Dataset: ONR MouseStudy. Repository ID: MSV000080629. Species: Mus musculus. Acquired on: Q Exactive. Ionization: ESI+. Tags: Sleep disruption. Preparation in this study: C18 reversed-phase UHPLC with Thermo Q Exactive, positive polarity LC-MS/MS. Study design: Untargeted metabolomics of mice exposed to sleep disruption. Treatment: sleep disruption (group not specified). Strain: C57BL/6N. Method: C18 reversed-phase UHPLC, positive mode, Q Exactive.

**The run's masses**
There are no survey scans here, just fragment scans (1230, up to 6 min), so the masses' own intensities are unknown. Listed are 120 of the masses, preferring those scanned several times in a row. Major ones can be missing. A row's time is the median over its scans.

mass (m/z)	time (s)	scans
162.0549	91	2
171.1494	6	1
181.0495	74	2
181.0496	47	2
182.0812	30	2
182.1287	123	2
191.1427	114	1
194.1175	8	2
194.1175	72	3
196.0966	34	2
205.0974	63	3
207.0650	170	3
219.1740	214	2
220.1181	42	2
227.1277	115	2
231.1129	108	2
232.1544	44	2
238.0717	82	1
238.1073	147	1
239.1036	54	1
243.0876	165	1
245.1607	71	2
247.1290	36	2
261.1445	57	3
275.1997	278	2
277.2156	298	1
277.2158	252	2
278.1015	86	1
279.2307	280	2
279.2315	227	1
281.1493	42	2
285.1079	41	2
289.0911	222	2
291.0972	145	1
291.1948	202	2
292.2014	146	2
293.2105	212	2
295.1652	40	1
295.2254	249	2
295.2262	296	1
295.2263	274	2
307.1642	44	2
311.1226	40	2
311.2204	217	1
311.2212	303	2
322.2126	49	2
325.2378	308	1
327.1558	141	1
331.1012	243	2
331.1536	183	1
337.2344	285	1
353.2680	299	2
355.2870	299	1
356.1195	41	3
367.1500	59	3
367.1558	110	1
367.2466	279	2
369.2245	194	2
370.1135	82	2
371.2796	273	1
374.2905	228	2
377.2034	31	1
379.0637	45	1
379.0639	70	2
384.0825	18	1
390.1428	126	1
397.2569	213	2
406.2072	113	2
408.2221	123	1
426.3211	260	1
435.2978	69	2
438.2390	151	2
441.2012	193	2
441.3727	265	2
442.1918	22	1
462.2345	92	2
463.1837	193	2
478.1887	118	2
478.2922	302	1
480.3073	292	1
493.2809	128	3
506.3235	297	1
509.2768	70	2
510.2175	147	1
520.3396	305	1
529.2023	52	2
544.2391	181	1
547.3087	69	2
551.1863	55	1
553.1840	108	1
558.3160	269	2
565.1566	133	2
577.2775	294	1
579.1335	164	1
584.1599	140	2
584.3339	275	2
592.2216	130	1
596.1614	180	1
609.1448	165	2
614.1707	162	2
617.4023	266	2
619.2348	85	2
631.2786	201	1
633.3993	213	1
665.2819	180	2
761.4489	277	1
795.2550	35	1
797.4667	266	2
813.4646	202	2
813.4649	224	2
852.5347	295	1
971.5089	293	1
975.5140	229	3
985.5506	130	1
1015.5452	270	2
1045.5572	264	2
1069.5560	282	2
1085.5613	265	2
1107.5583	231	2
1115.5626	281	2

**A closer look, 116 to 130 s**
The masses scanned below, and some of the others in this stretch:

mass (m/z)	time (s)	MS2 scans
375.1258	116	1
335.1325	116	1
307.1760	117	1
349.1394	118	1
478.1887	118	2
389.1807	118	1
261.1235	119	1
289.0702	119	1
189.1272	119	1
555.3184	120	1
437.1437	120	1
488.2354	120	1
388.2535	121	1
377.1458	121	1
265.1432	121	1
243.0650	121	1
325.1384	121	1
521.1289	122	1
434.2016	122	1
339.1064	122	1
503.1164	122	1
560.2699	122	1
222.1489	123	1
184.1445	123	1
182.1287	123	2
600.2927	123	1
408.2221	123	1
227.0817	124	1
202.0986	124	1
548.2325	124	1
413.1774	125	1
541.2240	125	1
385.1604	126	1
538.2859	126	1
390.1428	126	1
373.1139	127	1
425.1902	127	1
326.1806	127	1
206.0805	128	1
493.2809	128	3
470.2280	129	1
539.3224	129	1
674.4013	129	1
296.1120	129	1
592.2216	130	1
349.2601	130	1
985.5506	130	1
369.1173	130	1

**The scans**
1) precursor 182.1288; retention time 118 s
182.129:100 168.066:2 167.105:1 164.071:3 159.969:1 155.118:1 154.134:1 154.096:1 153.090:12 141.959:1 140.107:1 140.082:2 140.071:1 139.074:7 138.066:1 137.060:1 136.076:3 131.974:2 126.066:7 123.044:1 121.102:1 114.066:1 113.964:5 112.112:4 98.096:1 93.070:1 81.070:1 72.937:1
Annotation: Likely formula C9H15N3O ([M+H]+, ion C9H16N3O+). A better scan would help confirm this. Confidence 0.84.
Peak assignments:
  182.129 C9H16N3O+ (precursor)
  167.105 C8H13N3O+•
  155.118 C8H15N2O+ (HCN lost)
  154.134 C8H16N3+ (CO lost)
  153.090 C7H11N3O+•
  140.107 C8H14NO+ (CH2N2 lost)
  140.082 C6H10N3O+ (C3H6 lost)
  139.074 C6H9N3O+•
  138.066 C6H8N3O+ (C3H8 lost)
  136.076 C8H10NO+ (CH6N2 lost)
  126.066 C5H8N3O+ (C4H8 lost)
  114.066 C4H8N3O+ (C5H8 lost)
  112.112 C7H14N+ (C2H2N2O lost)
  98.096 C6H12N+ (C3H4N2O lost)
  93.070 C7H9+ (C2H7N3O lost)
  81.070 C6H9+

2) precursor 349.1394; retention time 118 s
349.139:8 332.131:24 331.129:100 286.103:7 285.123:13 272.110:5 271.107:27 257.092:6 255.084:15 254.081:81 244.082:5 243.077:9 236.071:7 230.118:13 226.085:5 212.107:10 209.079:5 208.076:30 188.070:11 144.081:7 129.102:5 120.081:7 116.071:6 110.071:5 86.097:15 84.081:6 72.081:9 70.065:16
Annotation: Losses from the precursor: H2O to 331.129, CH2O2 + H2O to 285.123. Formula candidates: C17H21N2O6+ 0.86. Top candidate: [M+H]+ of C17H20N2O6. Assuming C17H21N2O6+: assigned ions: 331.129 C17H19N2O5+, 285.123 C16H17N2O3+, 271.107 C15H15N2O3+, 257.092 C14H13N2O3+, 254.081 C15H12NO3+, 244.082 C10H14NO6+, 243.077 C13H11N2O3+, 236.071 C15H10NO2+, 230.118 C14H16NO2+, 226.085 C14H12NO2+, 212.107 C14H14NO+, 208.076 C14H10NO+, 188.070 C11H10NO2+, 144.081 C10H10N+, 129.102 C6H13N2O+, 120.081 C8H10N+, 116.071 C5H10NO2+, 86.097 C5H12N+, 84.081 C5H10N+, 72.081 C4H10N+, 70.065 C4H8N+. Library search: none.

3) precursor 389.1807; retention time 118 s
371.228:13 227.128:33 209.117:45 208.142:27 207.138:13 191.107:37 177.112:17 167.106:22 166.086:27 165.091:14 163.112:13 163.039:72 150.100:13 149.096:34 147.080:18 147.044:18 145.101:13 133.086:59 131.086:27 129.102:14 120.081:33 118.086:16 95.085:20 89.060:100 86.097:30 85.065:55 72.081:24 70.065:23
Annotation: Losses from the precursor: C6H10O5 to 227.128, C6H12O6 to 209.117. By mass alone: 145.101 C11H13+, 131.086 C10H11+, 120.081 C8H10N+, 118.086 C5H12NO2+, 95.085 C7H11+, 89.060 C4H9O2+, 86.097 C5H12N+, 72.081 C4H10N+, 70.065 C4H8N+. Commonly read as 120.081 (phenylalanine immonium), 89.060 (polyethylene glycol unit), 86.097 (leucine or isoleucine immonium), though other structures fit. Formula candidates: C19H25N4O5+ 0.12. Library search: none.

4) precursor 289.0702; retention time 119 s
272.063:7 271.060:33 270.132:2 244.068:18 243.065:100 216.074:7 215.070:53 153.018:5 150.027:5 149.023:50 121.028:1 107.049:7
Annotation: [M+H]+ of C15H12O6; best candidate, uncertain: Dihydrokaempferol, O=C1c2c(O)cc(O)cc2OC(c2ccc(O)cc2)C1O. Confidence 0.59.
Candidates for C15H12O6 [M+H]+, with the chance of each:
  0.59 Dihydrokaempferol, O=C1c2c(O)cc(O)cc2OC(c2ccc(O)cc2)C1O
  0.41 none of these
Peak assignments:
  271.060 C15H11O5+ (H2O lost)
  243.065 C14H11O4+ (CH2O2 lost)
  215.070 C13H11O3+ (C2H2O3 lost)
  153.018 C7H5O4+
  149.023 C8H5O3+
  107.049 C7H7O+

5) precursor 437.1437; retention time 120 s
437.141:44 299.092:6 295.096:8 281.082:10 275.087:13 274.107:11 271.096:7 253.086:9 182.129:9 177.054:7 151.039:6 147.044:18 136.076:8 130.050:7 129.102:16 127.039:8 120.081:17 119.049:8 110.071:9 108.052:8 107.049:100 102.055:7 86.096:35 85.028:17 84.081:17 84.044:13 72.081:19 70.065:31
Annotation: By mass alone: 130.050 C5H8NO3+, 120.081 C8H10N+, 102.055 C4H8NO2+, 86.096 C5H12N+, 85.028 C4H5O2+, 84.081 C5H10N+, 84.044 C4H6NO+, 72.081 C4H10N+, 70.065 C4H8N+. Commonly read as 120.081 (phenylalanine immonium), 86.096 (leucine or isoleucine immonium), 84.081 (lysine or pipecolate immonium), though other structures fit. Formula: undetermined. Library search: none.

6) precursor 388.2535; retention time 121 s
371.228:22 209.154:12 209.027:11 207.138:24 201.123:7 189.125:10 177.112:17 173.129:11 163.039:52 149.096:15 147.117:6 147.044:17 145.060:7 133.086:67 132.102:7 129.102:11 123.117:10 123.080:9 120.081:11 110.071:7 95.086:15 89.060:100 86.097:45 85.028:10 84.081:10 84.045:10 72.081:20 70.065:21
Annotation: Tentative composition C16H38NO9+. Confidence 0.76.
Peak assignments:
  371.228 C16H35O9+ (NH3 lost)
  209.154 C13H21O2+
  207.138 C13H19O2+
  177.112 C8H17O4+
  163.039 C9H7O3+
  149.096 C10H13O+
  147.117 C11H15+
  147.044 C9H7O2+
  133.086 C6H13O3+
  123.117 C9H15+
  123.080 C8H11O+
  95.086 C7H11+
  89.060 C4H9O2+
  85.028 C4H5O2+

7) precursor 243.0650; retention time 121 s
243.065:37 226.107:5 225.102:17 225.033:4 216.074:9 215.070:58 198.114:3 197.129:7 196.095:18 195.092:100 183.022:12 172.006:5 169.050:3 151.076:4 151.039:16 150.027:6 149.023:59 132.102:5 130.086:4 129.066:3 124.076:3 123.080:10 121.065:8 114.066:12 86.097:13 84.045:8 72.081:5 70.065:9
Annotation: Losses from the precursor: CO to 215.070. By mass alone: 86.097 C5H12N+, 84.045 C4H6NO+, 72.081 C4H10N+, 70.065 C4H8N+. Formula: undetermined. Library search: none.

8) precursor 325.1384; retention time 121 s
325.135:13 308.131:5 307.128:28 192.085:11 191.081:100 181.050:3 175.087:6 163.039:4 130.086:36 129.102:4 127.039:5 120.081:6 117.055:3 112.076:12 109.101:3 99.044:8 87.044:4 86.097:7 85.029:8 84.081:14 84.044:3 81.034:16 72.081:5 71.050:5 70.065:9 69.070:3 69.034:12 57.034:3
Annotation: [M+H]+ of C15H20N2O6; best candidate, uncertain: Quinoxalinedione + 2Methyl +, Cc1cc2[nH]c(=O)c(=O)n(CC(O)C(O)C(O)CO)c2cc1C. Confidence 0.53.
Candidates for C15H20N2O6 [M+H]+, with the chance of each:
  0.53 Quinoxalinedione + 2Methyl +, Cc1cc2[nH]c(=O)c(=O)n(CC(O)C(O)C(O)CO)c2cc1C
  0.47 none of these
Peak assignments:
  307.128 C15H19N2O5+ (H2O lost)
  191.081 C10H11N2O2+
  175.087 C10H11N2O+
  163.039 C9H7O3+
  130.086 C6H12NO2+
  127.039 C6H7O3+
  120.081 C8H10N+
  112.076 C6H10NO+
  99.044 C5H7O2+
  86.097 C5H12N+
  85.029 C4H5O2+
  84.081 C5H10N+
  81.034 C5H5O+
  72.081 C4H10N+
  71.050 C4H7O+
  70.065 C4H8N+
  69.034 C4H5O+

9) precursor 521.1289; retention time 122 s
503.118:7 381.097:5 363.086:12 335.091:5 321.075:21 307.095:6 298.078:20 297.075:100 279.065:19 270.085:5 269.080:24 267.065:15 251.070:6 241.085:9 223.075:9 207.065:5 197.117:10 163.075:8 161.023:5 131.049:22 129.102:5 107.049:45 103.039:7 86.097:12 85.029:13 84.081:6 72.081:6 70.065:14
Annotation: By mass alone: 103.039 C4H7O3+, 86.097 C5H12N+, 85.029 C4H5O2+, 84.081 C5H10N+, 72.081 C4H10N+, 70.065 C4H8N+. Formula candidates: C25H21N4O9+ 0.10. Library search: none.

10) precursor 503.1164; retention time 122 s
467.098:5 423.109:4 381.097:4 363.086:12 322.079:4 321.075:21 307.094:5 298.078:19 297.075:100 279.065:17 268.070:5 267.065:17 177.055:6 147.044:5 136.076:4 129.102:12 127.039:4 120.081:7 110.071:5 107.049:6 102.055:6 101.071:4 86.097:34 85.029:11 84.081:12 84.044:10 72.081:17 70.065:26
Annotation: By mass alone: 120.081 C8H10N+, 102.055 C4H8NO2+, 86.097 C5H12N+, 85.029 C4H5O2+, 84.081 C5H10N+, 84.044 C4H6NO+, 72.081 C4H10N+, 70.065 C4H8N+. Commonly read as 86.097 (leucine or isoleucine immonium), 70.065 (proline immonium), though other structures fit. Formula candidates: C16H27N2O14S+ 0.14; C18H24N4O11P+ 0.13. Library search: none.

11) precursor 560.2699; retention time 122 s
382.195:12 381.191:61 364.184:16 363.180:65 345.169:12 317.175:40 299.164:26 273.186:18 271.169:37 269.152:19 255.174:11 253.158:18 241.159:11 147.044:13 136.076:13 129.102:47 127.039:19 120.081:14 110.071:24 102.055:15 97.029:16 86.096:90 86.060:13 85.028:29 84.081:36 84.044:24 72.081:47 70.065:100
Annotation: Tentative composition C25H39N5NaO8+. This ion alone may not settle the call. Confidence 0.62.
Peak assignments:
  345.169 C20H25O5+
  299.164 C19H23O3+
  273.186 C18H25O2+
  271.169 C18H23O2+
  255.174 C18H23O+
  253.158 C18H21O+
  241.159 C17H21O+
  147.044 C9H7O2+
  136.076 C8H10NO+
  129.102 C6H13N2O+
  127.039 C6H7O3+
  120.081 C8H10N+
  110.071 C5H8N3+
  102.055 C4H8NO2+
  97.029 C5H5O2+
  86.096 C5H12N+
  86.060 C4H8NO+
  85.028 C4H5O2+
  84.081 C5H10N+
  84.044 C4H6NO+
  72.081 C4H10N+
  70.065 C4H8N+

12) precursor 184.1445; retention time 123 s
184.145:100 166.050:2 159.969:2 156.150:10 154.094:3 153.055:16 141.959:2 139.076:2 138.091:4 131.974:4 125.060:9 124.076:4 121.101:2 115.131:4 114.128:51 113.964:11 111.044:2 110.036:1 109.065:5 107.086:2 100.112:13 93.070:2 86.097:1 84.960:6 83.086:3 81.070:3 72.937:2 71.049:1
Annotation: Tentative composition C9H18N3O+. Confidence 0.53.
Candidates for C9H17N3O [M+H]+, with the chance of each:
  0.12 CCCCCC1C(=O)N=C(N)N1C (in silico)
  0.88 none of these
Peak assignments:
  184.145 C9H18N3O+ (precursor)
  156.150 C8H18N3+ (CO lost)
  138.091 C8H12NO+ (CH6N2 lost)
  124.076 C7H10NO+ (C2H8N2 lost)
  114.128 C7H16N+ (C2H2N2O lost)
  109.065 C7H9O+ (C2H9N3 lost)
  100.112 C6H14N+ (C3H4N2O lost)
  83.086 C6H11+
  81.070 C6H9+

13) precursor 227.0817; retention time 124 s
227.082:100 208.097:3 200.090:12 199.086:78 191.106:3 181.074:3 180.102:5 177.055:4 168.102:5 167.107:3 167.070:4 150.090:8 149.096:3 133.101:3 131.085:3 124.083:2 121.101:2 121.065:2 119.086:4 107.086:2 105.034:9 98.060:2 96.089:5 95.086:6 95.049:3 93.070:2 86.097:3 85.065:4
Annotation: Likely formula C13H10N2O2 ([M+H]+, ion C13H11N2O2+). Confidence 0.82.
Peak assignments:
  227.082 C13H11N2O2+ (precursor)
  199.086 C12H11N2O+ (CO lost)
  105.034 C7H5O+

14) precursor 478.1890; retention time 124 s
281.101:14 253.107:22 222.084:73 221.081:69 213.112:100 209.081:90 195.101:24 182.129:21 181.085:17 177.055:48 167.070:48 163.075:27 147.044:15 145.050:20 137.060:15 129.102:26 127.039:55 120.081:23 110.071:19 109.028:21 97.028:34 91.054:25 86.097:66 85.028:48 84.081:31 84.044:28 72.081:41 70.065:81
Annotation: Tentative composition C20H32NO12+. A better scan would help confirm this. Confidence 0.84.
Peak assignments:
  281.101 C14H17O6+
  253.107 C13H17O5+
  221.081 C12H13O4+
  213.112 C11H17O4+
  209.081 C11H13O4+
  195.101 C11H15O3+
  181.085 C10H13O3+
  177.055 C10H9O3+
  167.070 C9H11O3+
  163.075 C10H11O2+
  147.044 C9H7O2+
  145.050 C6H9O4+
  137.060 C8H9O2+
  127.039 C6H7O3+
  109.028 C6H5O2+
  97.028 C5H5O2+
  91.054 C7H7+
  85.028 C4H5O2+

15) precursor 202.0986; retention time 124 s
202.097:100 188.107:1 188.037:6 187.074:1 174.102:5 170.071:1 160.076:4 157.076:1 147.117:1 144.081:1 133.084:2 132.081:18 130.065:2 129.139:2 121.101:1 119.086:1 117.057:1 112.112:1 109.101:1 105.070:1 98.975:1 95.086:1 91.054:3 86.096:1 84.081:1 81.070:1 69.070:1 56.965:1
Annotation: Tentative composition C11H12N3O+. The call may need more than this one scan. Confidence 0.83.
Peak assignments:
  202.097 C11H12N3O+ (precursor)
  174.102 C10H12N3+ (CO lost)
  160.076 C10H10NO+ (CH2N2 lost)
  157.076 C10H9N2+ (CH3NO lost)
  144.081 C10H10N+ (CH2N2O lost)
  132.081 C9H10N+ (C2H2N2O lost)
  130.065 C9H8N+ (C2H4N2O lost)
  91.054 C7H7+
  81.070 C6H9+
  69.070 C5H9+

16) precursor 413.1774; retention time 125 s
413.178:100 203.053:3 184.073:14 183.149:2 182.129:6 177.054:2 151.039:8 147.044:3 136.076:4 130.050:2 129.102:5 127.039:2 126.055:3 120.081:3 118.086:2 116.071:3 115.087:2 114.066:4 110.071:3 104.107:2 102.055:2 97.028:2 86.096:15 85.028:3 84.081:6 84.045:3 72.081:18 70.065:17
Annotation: By mass alone: 130.050 C5H8NO3+, 126.055 C6H8NO2+, 120.081 C8H10N+, 118.086 C5H12NO2+, 116.071 C5H10NO2+, 115.087 C5H11N2O+, 114.066 C4H8N3O+, 104.107 C5H14NO+, 102.055 C4H8NO2+, 86.096 C5H12N+, 85.028 C4H5O2+, 84.081 C5H10N+, 84.045 C4H6NO+, 72.081 C4H10N+, 70.065 C4H8N+. Commonly read as 120.081 (phenylalanine immonium), 84.081 (lysine or pipecolate immonium), 84.045 (glutamate or glutamine fragment), though other structures fit. Formula: undetermined. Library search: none.

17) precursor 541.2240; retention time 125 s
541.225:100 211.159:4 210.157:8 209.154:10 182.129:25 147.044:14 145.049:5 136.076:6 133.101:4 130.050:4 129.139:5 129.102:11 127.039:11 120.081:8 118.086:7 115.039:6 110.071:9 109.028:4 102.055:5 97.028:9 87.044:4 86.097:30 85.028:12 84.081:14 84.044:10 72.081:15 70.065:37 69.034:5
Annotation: By mass alone: 133.101 C10H13+, 130.050 C5H8NO3+, 129.139 C7H17N2+, 120.081 C8H10N+, 118.086 C5H12NO2+, 115.039 C5H7O3+, 102.055 C4H8NO2+, 87.044 C4H7O2+, 86.097 C5H12N+, 85.028 C4H5O2+, 84.081 C5H10N+, 84.044 C4H6NO+, 72.081 C4H10N+, 70.065 C4H8N+, 69.034 C4H5O+. Commonly read as 120.081 (phenylalanine immonium), 86.097 (leucine or isoleucine immonium), 84.081 (lysine or pipecolate immonium), though other structures fit. Formula: undetermined. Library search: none.

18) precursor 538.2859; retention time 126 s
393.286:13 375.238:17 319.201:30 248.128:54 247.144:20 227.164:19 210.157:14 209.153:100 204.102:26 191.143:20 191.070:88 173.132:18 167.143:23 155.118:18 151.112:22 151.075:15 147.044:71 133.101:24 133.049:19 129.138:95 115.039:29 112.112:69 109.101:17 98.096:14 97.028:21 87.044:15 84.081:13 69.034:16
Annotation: Tentative composition C24H44NO12+. Confidence 0.50.
Peak assignments:
  393.286 C20H41O7+
  375.238 C19H35O7+
  248.128 C14H18NO3+
  227.164 C13H23O3+
  209.153 C13H21O2+
  204.102 C12H14NO2+
  191.143 C13H19O+
  191.070 C11H11O3+
  173.132 C13H17+
  167.143 C11H19O+
  151.112 C10H15O+
  151.075 C9H11O2+
  147.044 C9H7O2+
  133.101 C10H13+
  133.049 C5H9O4+
  115.039 C5H7O3+
  109.101 C8H13+
  97.028 C5H5O2+
  87.044 C4H7O2+
  69.034 C4H5O+

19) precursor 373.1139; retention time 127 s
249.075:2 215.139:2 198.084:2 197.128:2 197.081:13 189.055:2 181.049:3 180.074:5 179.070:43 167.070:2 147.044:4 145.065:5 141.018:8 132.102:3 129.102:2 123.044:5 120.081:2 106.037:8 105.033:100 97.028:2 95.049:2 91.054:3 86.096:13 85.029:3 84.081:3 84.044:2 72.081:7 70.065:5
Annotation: Losses from the precursor: C6H8O6 to 197.081. By mass alone: 86.096 C5H12N+, 72.081 C4H10N+, 70.065 C4H8N+. Formula candidates: C17H17N4O6+ 0.31. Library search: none.

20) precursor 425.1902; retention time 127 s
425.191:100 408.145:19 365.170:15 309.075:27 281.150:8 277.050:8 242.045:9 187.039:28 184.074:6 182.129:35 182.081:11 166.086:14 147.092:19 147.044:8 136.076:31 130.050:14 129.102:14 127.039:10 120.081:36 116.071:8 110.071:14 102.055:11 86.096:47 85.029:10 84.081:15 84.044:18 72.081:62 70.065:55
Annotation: Tentative composition C20H29N2O8+. A better scan would help confirm this. Confidence 0.60.
Peak assignments:
  425.191 C20H29N2O8+ (precursor)
  365.170 C18H25N2O6+ (C2H4O2 lost)
  281.150 C14H21N2O4+
  187.039 C11H7O3+
  182.081 C9H12NO3+
  166.086 C9H12NO2+
  147.092 C9H11N2+
  147.044 C9H7O2+
  136.076 C8H10NO+
  130.050 C5H8NO3+
  129.102 C6H13N2O+
  127.039 C6H7O3+
  120.081 C8H10N+
  116.071 C5H10NO2+
  102.055 C4H8NO2+
  86.096 C5H12N+
  85.029 C4H5O2+
  84.081 C5H10N+
  84.044 C4H6NO+
  72.081 C4H10N+
  70.065 C4H8N+

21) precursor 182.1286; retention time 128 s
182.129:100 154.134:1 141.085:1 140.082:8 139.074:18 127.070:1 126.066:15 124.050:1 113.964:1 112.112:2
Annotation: Likely formula C9H15N3O ([M+H]+, ion C9H16N3O+). Confidence 0.88.
Peak assignments:
  182.129 C9H16N3O+ (precursor)
  154.134 C8H16N3+ (CO lost)
  140.082 C6H10N3O+ (C3H6 lost)
  139.074 C6H9N3O+•
  126.066 C5H8N3O+ (C4H8 lost)
  124.050 C5H6N3O+ (C4H10 lost)
  112.112 C7H14N+ (C2H2N2O lost)

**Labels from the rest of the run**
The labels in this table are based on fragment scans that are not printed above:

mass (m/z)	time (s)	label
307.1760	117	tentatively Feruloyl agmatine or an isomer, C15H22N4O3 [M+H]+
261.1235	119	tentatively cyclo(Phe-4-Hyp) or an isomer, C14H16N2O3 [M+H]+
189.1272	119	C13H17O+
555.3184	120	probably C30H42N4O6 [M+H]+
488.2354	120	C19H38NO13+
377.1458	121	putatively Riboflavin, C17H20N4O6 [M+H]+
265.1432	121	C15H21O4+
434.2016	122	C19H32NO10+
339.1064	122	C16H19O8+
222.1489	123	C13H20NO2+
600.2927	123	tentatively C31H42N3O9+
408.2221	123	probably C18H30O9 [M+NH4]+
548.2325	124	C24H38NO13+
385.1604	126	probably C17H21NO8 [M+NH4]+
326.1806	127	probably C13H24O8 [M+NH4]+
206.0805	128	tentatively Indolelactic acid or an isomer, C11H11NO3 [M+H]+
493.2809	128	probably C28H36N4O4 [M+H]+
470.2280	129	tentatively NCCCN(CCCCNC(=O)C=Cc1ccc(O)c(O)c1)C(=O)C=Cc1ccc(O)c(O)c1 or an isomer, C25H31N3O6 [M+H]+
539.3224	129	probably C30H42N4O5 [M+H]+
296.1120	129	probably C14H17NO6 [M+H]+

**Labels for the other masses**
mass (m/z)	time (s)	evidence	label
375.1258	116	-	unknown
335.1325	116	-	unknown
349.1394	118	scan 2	unknown
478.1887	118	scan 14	tentatively C20H32NO12+
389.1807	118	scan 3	unknown
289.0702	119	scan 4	tentatively Dihydrokaempferol, C15H12O6 [M+H]+
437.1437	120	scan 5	unknown
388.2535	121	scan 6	tentatively C16H38NO9+
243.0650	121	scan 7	unknown
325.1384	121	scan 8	tentatively Quinoxalinedione + 2Methyl +, C15H20N2O6 [M+H]+
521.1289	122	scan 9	unknown
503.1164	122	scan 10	unknown
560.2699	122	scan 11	tentatively C25H39N5NaO8+
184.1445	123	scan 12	tentatively C9H18N3O+
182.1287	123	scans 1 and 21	probably C9H15N3O [M+H]+
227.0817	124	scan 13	probably C13H10N2O2 [M+H]+
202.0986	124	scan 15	tentatively C11H12N3O+
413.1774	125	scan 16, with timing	probably [M+Na]+ of the molecule that gives 408.2221 (C18H30O9)
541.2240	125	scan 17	unknown
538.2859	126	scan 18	tentatively C24H44NO12+
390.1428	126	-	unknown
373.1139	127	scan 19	unknown
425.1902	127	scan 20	tentatively C20H29N2O8+
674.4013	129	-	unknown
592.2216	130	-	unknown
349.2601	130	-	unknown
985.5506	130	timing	probably [2M+H]+ of the molecule that gives 493.2809 (C28H36N4O4)
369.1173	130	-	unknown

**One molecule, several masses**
- At 123 s, 2 masses probably come from one molecule, C18H30O9: 408.2221 [M+NH4]+ and 413.1774 [M+Na]+.
- At 128 s, 2 masses probably come from one molecule, C28H36N4O4: 493.2809 [M+H]+ and 985.5506 [2M+H]+.